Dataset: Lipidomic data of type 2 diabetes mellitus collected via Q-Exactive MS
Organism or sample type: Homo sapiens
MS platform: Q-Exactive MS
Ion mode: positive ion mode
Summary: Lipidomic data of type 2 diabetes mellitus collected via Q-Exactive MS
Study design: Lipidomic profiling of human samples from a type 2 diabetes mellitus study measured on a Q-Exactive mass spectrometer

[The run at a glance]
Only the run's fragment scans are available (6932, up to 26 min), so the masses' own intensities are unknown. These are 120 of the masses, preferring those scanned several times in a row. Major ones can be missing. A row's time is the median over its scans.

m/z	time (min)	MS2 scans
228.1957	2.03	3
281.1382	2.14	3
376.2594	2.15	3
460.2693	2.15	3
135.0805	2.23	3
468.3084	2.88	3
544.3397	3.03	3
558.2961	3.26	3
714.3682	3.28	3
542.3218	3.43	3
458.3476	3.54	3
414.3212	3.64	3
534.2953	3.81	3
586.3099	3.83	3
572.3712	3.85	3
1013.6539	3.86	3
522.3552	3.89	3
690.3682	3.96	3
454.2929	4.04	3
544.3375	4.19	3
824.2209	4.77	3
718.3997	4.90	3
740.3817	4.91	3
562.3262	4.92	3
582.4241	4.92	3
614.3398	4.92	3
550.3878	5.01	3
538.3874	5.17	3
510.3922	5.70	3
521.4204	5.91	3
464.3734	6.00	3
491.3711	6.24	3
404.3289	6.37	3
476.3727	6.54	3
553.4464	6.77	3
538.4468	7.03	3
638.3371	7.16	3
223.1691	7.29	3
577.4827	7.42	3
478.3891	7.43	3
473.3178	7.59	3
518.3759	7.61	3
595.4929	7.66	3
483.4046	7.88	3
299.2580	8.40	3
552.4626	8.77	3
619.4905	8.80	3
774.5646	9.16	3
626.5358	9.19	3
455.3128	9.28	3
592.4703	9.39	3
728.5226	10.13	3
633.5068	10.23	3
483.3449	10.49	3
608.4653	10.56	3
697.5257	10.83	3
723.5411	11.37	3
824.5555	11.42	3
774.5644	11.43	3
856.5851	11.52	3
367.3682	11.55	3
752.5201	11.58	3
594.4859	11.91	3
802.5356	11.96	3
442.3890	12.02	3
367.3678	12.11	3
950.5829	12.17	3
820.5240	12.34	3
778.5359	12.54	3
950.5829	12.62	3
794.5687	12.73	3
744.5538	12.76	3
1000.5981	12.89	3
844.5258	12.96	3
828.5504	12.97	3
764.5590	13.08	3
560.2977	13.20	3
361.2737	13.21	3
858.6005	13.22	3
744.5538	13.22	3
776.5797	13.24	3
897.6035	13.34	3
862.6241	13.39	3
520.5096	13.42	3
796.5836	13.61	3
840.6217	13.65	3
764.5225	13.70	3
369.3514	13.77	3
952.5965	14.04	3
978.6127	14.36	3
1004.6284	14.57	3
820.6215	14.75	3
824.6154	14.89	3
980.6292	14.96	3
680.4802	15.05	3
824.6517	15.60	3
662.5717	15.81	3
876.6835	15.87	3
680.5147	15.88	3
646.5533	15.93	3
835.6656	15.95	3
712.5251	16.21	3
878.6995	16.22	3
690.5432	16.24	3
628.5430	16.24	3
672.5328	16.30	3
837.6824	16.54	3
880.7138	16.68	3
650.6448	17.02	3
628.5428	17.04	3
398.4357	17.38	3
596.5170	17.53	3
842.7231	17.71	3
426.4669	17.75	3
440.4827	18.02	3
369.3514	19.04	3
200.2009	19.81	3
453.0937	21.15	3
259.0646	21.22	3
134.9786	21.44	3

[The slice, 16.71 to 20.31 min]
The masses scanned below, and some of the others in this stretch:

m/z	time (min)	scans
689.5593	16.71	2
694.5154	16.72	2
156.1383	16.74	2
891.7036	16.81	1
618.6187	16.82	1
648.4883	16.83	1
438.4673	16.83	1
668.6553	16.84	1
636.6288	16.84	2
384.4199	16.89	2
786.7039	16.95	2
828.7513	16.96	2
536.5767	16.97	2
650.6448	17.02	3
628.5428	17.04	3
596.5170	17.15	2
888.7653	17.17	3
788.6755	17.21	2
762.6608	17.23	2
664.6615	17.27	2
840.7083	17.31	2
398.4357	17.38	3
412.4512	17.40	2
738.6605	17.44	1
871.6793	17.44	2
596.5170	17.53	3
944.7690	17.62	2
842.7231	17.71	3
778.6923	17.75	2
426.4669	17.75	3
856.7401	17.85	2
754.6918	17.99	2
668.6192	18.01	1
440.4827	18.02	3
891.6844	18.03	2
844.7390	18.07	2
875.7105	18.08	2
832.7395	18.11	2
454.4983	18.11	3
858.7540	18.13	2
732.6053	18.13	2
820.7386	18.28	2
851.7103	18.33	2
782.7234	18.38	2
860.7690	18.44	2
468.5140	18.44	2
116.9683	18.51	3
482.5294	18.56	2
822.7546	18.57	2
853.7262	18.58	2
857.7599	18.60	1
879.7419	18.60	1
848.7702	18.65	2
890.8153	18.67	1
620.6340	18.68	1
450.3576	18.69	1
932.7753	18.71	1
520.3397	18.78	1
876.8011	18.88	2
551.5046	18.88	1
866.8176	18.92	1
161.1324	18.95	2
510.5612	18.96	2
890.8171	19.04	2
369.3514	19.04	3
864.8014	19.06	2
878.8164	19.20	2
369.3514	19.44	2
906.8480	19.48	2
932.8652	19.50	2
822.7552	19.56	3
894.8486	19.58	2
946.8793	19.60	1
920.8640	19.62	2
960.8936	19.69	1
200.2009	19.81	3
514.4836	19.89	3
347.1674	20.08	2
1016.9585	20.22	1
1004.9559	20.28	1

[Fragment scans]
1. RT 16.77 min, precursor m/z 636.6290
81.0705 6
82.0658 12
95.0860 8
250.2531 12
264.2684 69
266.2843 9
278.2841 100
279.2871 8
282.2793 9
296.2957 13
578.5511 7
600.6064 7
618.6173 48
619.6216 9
Cer 41:1;O2, C41H81NO3, [M+H]+; ceramide by its class-specific fragments. Only the total of carbons and double bonds is known.
Peak assignments:
m/z 81.0705 C6H9+
m/z 82.0658 C5H8N+
m/z 95.0860 C7H11+
m/z 250.2531 C17H32N+
m/z 266.2843 C18H36N+
m/z 282.2793 C18H36NO+
m/z 296.2957 C19H38NO+
m/z 578.5511 C37H72NO3+ (loss of C4H10)

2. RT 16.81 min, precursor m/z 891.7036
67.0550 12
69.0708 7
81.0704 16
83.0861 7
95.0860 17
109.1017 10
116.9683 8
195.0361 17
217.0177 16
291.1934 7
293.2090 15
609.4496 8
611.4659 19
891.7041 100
Tentative composition C55H96NaO7+.
Peak assignments:
m/z 67.0550 C5H7+
m/z 69.0708 C5H9+
m/z 81.0704 C6H9+
m/z 83.0861 C6H11+
m/z 95.0860 C7H11+
m/z 109.1017 C8H13+
m/z 291.1934 C16H28NaO3+
m/z 293.2090 C16H30NaO3+
m/z 609.4496 C37H62NaO5+
m/z 611.4659 C37H64NaO5+
m/z 891.7041 C55H96NaO7+ precursor

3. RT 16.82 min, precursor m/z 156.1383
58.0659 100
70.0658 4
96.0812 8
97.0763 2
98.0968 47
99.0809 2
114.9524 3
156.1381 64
Tentatively Triacetonamine, CC1(C)CC(=O)CC(C)(C)N1 (C9H17NO, [M+H]+).
Candidates for C9H17NO [M+H]+, with the chance of each:
Triacetonamine, CC1(C)CC(=O)CC(C)(C)N1 (66%)
other (34%)
Peak assignments:
m/z 58.0659 C3H8N+ (loss of C6H10O)
m/z 70.0658 C4H8N+ (loss of C5H10O)
m/z 96.0812 C6H10N+ (loss of C3H8O)
m/z 98.0968 C6H12N+ (loss of C3H6O)
m/z 156.1381 C9H18NO+ precursor

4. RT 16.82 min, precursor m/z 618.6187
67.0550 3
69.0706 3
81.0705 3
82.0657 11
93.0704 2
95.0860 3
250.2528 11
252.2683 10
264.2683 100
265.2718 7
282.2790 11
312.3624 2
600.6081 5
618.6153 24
Elutes with scan 1, and together they fit one molecule, C41H81NO3, as [M+H]+ there and [M+H-H2O]+ here. So this ion is probably C41H80NO2+.

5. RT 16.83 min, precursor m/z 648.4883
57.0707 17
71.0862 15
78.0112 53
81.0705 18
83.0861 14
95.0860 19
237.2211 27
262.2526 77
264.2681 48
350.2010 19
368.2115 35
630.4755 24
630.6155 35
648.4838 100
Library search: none. Formula: undetermined. Small ions: 95.0860 C7H11+, 83.0861 C6H11+, 81.0705 C6H9+, 71.0862 C5H11+.

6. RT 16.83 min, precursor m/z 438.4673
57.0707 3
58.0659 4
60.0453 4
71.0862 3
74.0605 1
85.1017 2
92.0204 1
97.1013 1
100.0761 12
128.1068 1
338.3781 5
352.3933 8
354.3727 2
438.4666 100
C29H60NO+; most likely C29H59NO as [M+H]+. No structure assigned.
Peak assignments:
m/z 57.0707 C4H9+
m/z 58.0659 C3H8N+
m/z 60.0453 C2H6NO+
m/z 71.0862 C5H11+
m/z 74.0605 C3H8NO+
m/z 85.1017 C6H13+
m/z 97.1013 C7H13+
m/z 100.0761 C5H10NO+
m/z 128.1068 C7H14NO+
m/z 338.3781 C23H48N+
m/z 438.4666 C29H60NO+ precursor

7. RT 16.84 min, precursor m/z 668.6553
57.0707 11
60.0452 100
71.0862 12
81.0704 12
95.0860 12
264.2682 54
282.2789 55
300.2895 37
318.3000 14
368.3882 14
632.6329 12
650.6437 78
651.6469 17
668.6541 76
Likely the lipid Cer 42:0;O3 (C42H85NO4, [M+H]+).

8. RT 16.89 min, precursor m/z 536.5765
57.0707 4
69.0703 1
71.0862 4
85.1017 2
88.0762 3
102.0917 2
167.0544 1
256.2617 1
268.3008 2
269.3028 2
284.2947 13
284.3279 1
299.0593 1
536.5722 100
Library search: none. Formula: undetermined. Small ions: 102.0917 C5H12NO+, 88.0762 C4H10NO+, 85.1017 C6H13+, 71.0862 C5H11+, 69.0703 C5H9+.

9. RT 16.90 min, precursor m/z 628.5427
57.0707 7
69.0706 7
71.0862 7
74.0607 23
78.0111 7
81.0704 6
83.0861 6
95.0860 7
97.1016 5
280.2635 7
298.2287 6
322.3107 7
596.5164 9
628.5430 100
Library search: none. Formula: undetermined. Small ions: 97.1016 C7H13+, 95.0860 C7H11+, 83.0861 C6H11+, 81.0704 C6H9+, 74.0607 C3H8NO+, 71.0862 C5H11+, 69.0706 C5H9+.

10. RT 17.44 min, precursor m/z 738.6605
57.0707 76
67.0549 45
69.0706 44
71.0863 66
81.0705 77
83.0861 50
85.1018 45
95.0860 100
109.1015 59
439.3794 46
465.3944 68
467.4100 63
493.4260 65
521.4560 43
Ion formula C45H88NO6+; adduct and structure open. Likely class: Glycerolipids.
Peak assignments:
m/z 57.0707 C4H9+
m/z 67.0549 C5H7+
m/z 69.0706 C5H9+
m/z 71.0863 C5H11+
m/z 81.0705 C6H9+
m/z 83.0861 C6H11+
m/z 85.1018 C6H13+
m/z 95.0860 C7H11+
m/z 109.1015 C8H13+
m/z 439.3794 C27H51O4+
m/z 465.3944 C29H53O4+
m/z 467.4100 C29H55O4+
m/z 493.4260 C31H57O4+

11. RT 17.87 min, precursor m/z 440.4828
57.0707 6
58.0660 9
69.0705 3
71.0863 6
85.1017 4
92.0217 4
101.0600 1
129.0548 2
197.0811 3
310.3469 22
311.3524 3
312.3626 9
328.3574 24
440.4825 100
Ion formula C29H62NO+; adduct and structure open.
Peak assignments:
m/z 57.0707 C4H9+
m/z 58.0660 C3H8N+
m/z 69.0705 C5H9+
m/z 71.0863 C5H11+
m/z 85.1017 C6H13+
m/z 310.3469 C21H44N+
m/z 312.3626 C21H46N+
m/z 328.3574 C21H46NO+
m/z 440.4825 C29H62NO+ precursor

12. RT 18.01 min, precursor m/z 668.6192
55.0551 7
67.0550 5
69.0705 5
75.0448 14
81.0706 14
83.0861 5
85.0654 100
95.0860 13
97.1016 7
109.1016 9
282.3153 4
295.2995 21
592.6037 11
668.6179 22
Tentative composition C41H82NO5+.
Peak assignments:
m/z 55.0551 C4H7+
m/z 67.0550 C5H7+
m/z 69.0705 C5H9+
m/z 75.0448 C3H7O2+
m/z 81.0706 C6H9+
m/z 83.0861 C6H11+
m/z 85.0654 C5H9O+
m/z 95.0860 C7H11+
m/z 97.1016 C7H13+
m/z 109.1016 C8H13+
m/z 295.2995 C20H39O+
m/z 592.6037 C39H78NO2+ (loss of C2H4O3)
m/z 668.6179 C41H82NO5+ precursor

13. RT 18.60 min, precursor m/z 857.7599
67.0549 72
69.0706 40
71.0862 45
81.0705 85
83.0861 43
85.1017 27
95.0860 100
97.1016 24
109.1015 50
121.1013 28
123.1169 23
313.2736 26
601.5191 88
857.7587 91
C55H101O6+; most likely C55H100O6 as [M+H]+. No structure assigned.
Peak assignments:
m/z 67.0549 C5H7+
m/z 69.0706 C5H9+
m/z 71.0862 C5H11+
m/z 81.0705 C6H9+
m/z 83.0861 C6H11+
m/z 85.1017 C6H13+
m/z 95.0860 C7H11+
m/z 97.1016 C7H13+
m/z 109.1015 C8H13+
m/z 121.1013 C9H13+
m/z 123.1169 C9H15+
m/z 601.5191 C39H69O4+
m/z 857.7587 C55H101O6+ precursor

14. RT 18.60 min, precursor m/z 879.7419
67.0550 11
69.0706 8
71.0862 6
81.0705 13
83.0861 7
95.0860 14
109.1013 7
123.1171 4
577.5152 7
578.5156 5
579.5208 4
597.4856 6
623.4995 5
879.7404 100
Appears at about the same time as scan 13, and together they fit one molecule, C55H100O6, as [M+H]+ there and [M+Na]+ here. That would make the ion C55H100NaO6+.
Peak assignments:
m/z 67.0550 C5H7+
m/z 69.0706 C5H9+
m/z 71.0862 C5H11+
m/z 81.0705 C6H9+
m/z 83.0861 C6H11+
m/z 95.0860 C7H11+
m/z 109.1013 C8H13+
m/z 123.1171 C9H15+
m/z 597.4856 C37H66NaO4+
m/z 879.7404 C55H100NaO6+ precursor

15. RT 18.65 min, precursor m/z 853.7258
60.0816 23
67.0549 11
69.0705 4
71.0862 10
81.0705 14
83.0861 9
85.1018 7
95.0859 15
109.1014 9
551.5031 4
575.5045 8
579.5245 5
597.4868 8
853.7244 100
Ion formula C53H98NaO6+; adduct and structure open. Likely class: Glycerolipids.
Peak assignments:
m/z 67.0549 C5H7+
m/z 69.0705 C5H9+
m/z 71.0862 C5H11+
m/z 81.0705 C6H9+
m/z 83.0861 C6H11+
m/z 85.1018 C6H13+
m/z 95.0859 C7H11+
m/z 109.1014 C8H13+
m/z 551.5031 C33H68NaO4+
m/z 597.4868 C37H66NaO4+
m/z 853.7244 C53H98NaO6+ precursor

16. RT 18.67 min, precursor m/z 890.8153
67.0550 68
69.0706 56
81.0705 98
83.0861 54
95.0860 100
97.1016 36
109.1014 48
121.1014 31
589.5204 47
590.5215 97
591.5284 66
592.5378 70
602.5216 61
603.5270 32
C56H108NO6+; most likely C56H104O6 as [M+NH4]+. No structure assigned. Likely class: Glycerolipids. This scan alone may not settle the call.
Peak assignments:
m/z 67.0550 C5H7+
m/z 69.0706 C5H9+
m/z 81.0705 C6H9+
m/z 83.0861 C6H11+
m/z 95.0860 C7H11+
m/z 97.1016 C7H13+
m/z 109.1014 C8H13+
m/z 121.1014 C9H13+
m/z 589.5204 C38H69O4+

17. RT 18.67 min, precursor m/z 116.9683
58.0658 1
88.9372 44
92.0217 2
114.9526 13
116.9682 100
Reads as inorganic or metal-containing ion.

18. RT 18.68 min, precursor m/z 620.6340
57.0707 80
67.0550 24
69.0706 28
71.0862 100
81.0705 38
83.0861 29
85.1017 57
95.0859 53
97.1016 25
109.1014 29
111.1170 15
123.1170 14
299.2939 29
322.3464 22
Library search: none. Formula: undetermined. Small ions: 123.1170 C9H15+, 111.1170 C8H15+, 109.1014 C8H13+, 97.1016 C7H13+, 95.0859 C7H11+, 85.1017 C6H13+, 83.0861 C6H11+, 81.0705 C6H9+, 71.0862 C5H11+, 69.0706 C5H9+, 67.0550 C5H7+.

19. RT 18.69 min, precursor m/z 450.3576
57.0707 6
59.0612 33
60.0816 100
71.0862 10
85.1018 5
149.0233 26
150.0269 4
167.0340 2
Tentative composition C27H48NO4+. Another ion of the same compound would help confirm this.
Peak assignments:
m/z 57.0707 C4H9+
m/z 71.0862 C5H11+
m/z 85.1018 C6H13+
m/z 149.0233 C8H5O3+

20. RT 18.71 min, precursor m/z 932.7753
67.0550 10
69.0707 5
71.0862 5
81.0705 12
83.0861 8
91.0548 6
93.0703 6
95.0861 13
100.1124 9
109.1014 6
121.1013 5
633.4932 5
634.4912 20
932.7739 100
Tentative composition C59H104NaO6+. The selected precursor is its M+1 isotope peak.

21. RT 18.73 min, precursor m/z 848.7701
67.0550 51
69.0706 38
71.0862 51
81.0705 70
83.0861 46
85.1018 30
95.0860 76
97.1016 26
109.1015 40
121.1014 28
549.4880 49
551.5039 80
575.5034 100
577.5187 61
[M+NH4]+ of TG 50:2, C53H98O6 (rule-based lipid annotation). Only the total of carbons and double bonds is known.
Peak assignments:
m/z 67.0550 C5H7+
m/z 69.0706 C5H9+
m/z 71.0862 C5H11+
m/z 81.0705 C6H9+
m/z 83.0861 C6H11+
m/z 85.1018 C6H13+
m/z 95.0860 C7H11+
m/z 97.1016 C7H13+
m/z 109.1015 C8H13+
m/z 121.1014 C9H13+
m/z 549.4880 C35H65O4+
m/z 551.5039 C35H67O4+
m/z 575.5034 C37H67O4+

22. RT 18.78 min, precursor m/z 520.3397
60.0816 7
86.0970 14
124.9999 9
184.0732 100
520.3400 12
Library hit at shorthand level: LPC 18:2 | C26H50NO7P | [M+H]+.
Peak assignments:
m/z 86.0970 C5H12N+
m/z 124.9999 C2H6O4P+
m/z 184.0732 C5H15NO4P+
m/z 520.3400 C26H51NO7P+ precursor

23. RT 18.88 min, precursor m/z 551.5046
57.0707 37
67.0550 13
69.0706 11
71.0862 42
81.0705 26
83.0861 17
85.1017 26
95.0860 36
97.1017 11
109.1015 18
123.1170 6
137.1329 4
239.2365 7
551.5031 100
Ion formula C35H67O4+; adduct and structure open.
Peak assignments:
m/z 57.0707 C4H9+
m/z 67.0550 C5H7+
m/z 69.0706 C5H9+
m/z 71.0862 C5H11+
m/z 81.0705 C6H9+
m/z 83.0861 C6H11+
m/z 85.1017 C6H13+
m/z 95.0860 C7H11+
m/z 97.1017 C7H13+
m/z 109.1015 C8H13+
m/z 123.1170 C9H15+
m/z 137.1329 C10H17+
m/z 551.5031 C35H67O4+ precursor

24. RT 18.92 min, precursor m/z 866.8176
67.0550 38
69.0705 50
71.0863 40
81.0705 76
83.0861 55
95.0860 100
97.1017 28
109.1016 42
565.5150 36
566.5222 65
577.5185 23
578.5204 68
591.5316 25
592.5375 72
Ion formula C54H108NO6+; adduct and structure open.
Peak assignments:
m/z 67.0550 C5H7+
m/z 69.0705 C5H9+
m/z 71.0863 C5H11+
m/z 81.0705 C6H9+
m/z 83.0861 C6H11+
m/z 95.0860 C7H11+
m/z 97.1017 C7H13+
m/z 109.1016 C8H13+

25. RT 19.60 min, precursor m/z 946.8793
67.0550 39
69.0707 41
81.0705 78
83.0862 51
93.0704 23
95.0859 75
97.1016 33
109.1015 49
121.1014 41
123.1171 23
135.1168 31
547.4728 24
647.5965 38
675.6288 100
Ion formula C60H116NO6+; adduct and structure open.
Peak assignments:
m/z 67.0550 C5H7+
m/z 69.0707 C5H9+
m/z 81.0705 C6H9+
m/z 83.0862 C6H11+
m/z 93.0704 C7H9+
m/z 95.0859 C7H11+
m/z 97.1016 C7H13+
m/z 109.1015 C8H13+
m/z 121.1014 C9H13+
m/z 123.1171 C9H15+
m/z 135.1168 C10H15+
m/z 547.4728 C35H63O4+
m/z 675.6288 C44H83O4+

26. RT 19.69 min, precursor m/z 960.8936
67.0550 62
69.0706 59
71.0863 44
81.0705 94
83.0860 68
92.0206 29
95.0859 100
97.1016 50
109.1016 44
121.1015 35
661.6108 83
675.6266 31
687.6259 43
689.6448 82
Tentative composition C61H118NO6+.
Peak assignments:
m/z 67.0550 C5H7+
m/z 69.0706 C5H9+
m/z 71.0863 C5H11+
m/z 81.0705 C6H9+
m/z 83.0860 C6H11+
m/z 95.0859 C7H11+
m/z 97.1016 C7H13+
m/z 109.1016 C8H13+
m/z 121.1015 C9H13+
m/z 689.6448 C45H85O4+

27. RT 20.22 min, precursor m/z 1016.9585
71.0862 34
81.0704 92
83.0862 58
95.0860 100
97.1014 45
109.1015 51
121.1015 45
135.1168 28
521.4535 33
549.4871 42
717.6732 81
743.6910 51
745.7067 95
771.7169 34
Ion formula C65H126NO6+; adduct and structure open. Likely class: Glycerolipids.
Peak assignments:
m/z 71.0862 C5H11+
m/z 81.0704 C6H9+
m/z 83.0862 C6H11+
m/z 95.0860 C7H11+
m/z 97.1014 C7H13+
m/z 109.1015 C8H13+
m/z 121.1015 C9H13+
m/z 135.1168 C10H15+

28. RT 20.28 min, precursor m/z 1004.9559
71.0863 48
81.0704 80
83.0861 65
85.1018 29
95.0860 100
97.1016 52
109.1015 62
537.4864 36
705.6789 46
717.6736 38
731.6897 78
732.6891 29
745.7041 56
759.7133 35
Ion formula C64H126NO6+; adduct and structure open.
Peak assignments:
m/z 71.0863 C5H11+
m/z 81.0704 C6H9+
m/z 83.0861 C6H11+
m/z 85.1018 C6H13+
m/z 95.0860 C7H11+
m/z 97.1016 C7H13+
m/z 109.1015 C8H13+
m/z 705.6789 C46H89O4+
m/z 732.6891 C47H90NO4+
m/z 759.7133 C49H93NO4+•

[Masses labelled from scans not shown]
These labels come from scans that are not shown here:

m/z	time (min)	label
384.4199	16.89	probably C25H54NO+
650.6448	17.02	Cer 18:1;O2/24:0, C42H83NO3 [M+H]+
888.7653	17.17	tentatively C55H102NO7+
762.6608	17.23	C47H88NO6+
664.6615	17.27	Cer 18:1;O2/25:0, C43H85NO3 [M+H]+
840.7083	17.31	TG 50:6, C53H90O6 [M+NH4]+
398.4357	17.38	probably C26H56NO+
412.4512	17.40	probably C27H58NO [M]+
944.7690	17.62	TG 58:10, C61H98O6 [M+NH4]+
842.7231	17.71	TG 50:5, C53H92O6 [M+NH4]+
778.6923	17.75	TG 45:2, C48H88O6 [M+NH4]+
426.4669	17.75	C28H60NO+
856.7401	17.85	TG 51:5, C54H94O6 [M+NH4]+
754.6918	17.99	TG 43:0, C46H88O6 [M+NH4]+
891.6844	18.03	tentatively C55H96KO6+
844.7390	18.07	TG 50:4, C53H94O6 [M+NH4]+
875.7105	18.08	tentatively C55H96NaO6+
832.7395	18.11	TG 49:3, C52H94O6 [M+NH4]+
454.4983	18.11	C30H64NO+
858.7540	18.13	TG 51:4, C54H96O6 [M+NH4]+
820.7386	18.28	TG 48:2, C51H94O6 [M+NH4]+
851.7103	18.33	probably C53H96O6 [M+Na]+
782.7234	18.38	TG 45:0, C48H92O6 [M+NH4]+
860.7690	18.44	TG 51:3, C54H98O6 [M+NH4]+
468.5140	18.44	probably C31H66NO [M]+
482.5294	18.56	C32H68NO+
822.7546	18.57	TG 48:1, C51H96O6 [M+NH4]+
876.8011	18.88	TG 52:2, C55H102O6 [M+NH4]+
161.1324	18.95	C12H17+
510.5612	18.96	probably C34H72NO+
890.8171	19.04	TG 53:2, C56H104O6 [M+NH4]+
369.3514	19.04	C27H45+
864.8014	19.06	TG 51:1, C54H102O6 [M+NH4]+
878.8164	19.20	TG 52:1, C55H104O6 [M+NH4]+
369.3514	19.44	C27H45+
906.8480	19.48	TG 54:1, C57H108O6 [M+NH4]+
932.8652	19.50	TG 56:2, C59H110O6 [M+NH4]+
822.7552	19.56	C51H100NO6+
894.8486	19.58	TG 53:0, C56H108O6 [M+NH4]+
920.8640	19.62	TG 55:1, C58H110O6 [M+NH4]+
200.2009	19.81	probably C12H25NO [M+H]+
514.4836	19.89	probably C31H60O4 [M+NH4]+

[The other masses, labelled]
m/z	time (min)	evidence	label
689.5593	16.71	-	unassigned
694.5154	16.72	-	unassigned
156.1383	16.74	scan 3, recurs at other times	tentatively Triacetonamine, C9H17NO [M+H]+, usually a lab contaminant (perhaps background, or a peak's tail)
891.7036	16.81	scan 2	tentatively C55H96NaO7+
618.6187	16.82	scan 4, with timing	probably [M+H-H2O]+ of the molecule that gives 636.6288 (Cer 41:1;O2)
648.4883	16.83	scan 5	unassigned
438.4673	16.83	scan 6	probably C29H59NO [M+H]+
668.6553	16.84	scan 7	likely Cer 42:0;O3, C42H85NO4 [M+H]+
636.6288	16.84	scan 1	Cer 41:1;O2, C41H81NO3 [M+H]+
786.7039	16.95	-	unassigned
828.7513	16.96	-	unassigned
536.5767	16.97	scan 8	unassigned
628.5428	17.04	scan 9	unassigned
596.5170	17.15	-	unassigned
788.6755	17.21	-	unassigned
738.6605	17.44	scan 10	C45H88NO6+
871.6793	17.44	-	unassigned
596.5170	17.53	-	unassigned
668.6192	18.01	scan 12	tentatively C41H82NO5+
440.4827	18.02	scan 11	C29H62NO+
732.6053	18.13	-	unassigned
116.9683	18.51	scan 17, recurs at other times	probably an inorganic or metal-containing ion (perhaps background, or a peak's tail)
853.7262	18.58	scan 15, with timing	probably [M+Na]+ of the molecule that gives 848.7702 (TG 50:2)
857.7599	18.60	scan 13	probably C55H100O6 [M+H]+
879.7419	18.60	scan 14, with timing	probably [M+Na]+ of the molecule that gives 857.7599 (C55H100O6)
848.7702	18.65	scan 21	TG 50:2, C53H98O6 [M+NH4]+
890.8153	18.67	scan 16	probably C56H104O6 [M+NH4]+
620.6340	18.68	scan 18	unassigned
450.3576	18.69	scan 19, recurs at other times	tentatively C27H48NO4+ (perhaps background, or a peak's tail)
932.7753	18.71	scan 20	perhaps an isotope peak of C59H104NaO6+
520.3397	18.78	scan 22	putatively LPC 18:2, C26H50NO7P [M+H]+
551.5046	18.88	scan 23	C35H67O4+
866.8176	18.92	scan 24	C54H108NO6+
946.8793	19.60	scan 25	C60H116NO6+
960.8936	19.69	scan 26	tentatively C61H118NO6+
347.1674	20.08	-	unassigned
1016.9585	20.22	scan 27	C65H126NO6+
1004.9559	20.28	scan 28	C64H126NO6+

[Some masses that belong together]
- At 16.84 min, 2 masses probably come from one molecule, Cer 41:1;O2 (C41H81NO3): 636.6288 [M+H]+ and 618.6187 [M+H-H2O]+.
- At 18.60 min, 2 masses probably come from one molecule, C55H100O6: 857.7599 [M+H]+ and 879.7419 [M+Na]+.
- At 18.65 min, 2 masses probably come from one molecule, TG 50:2 (C53H98O6): 848.7702 [M+NH4]+ and 853.7262 [M+Na]+.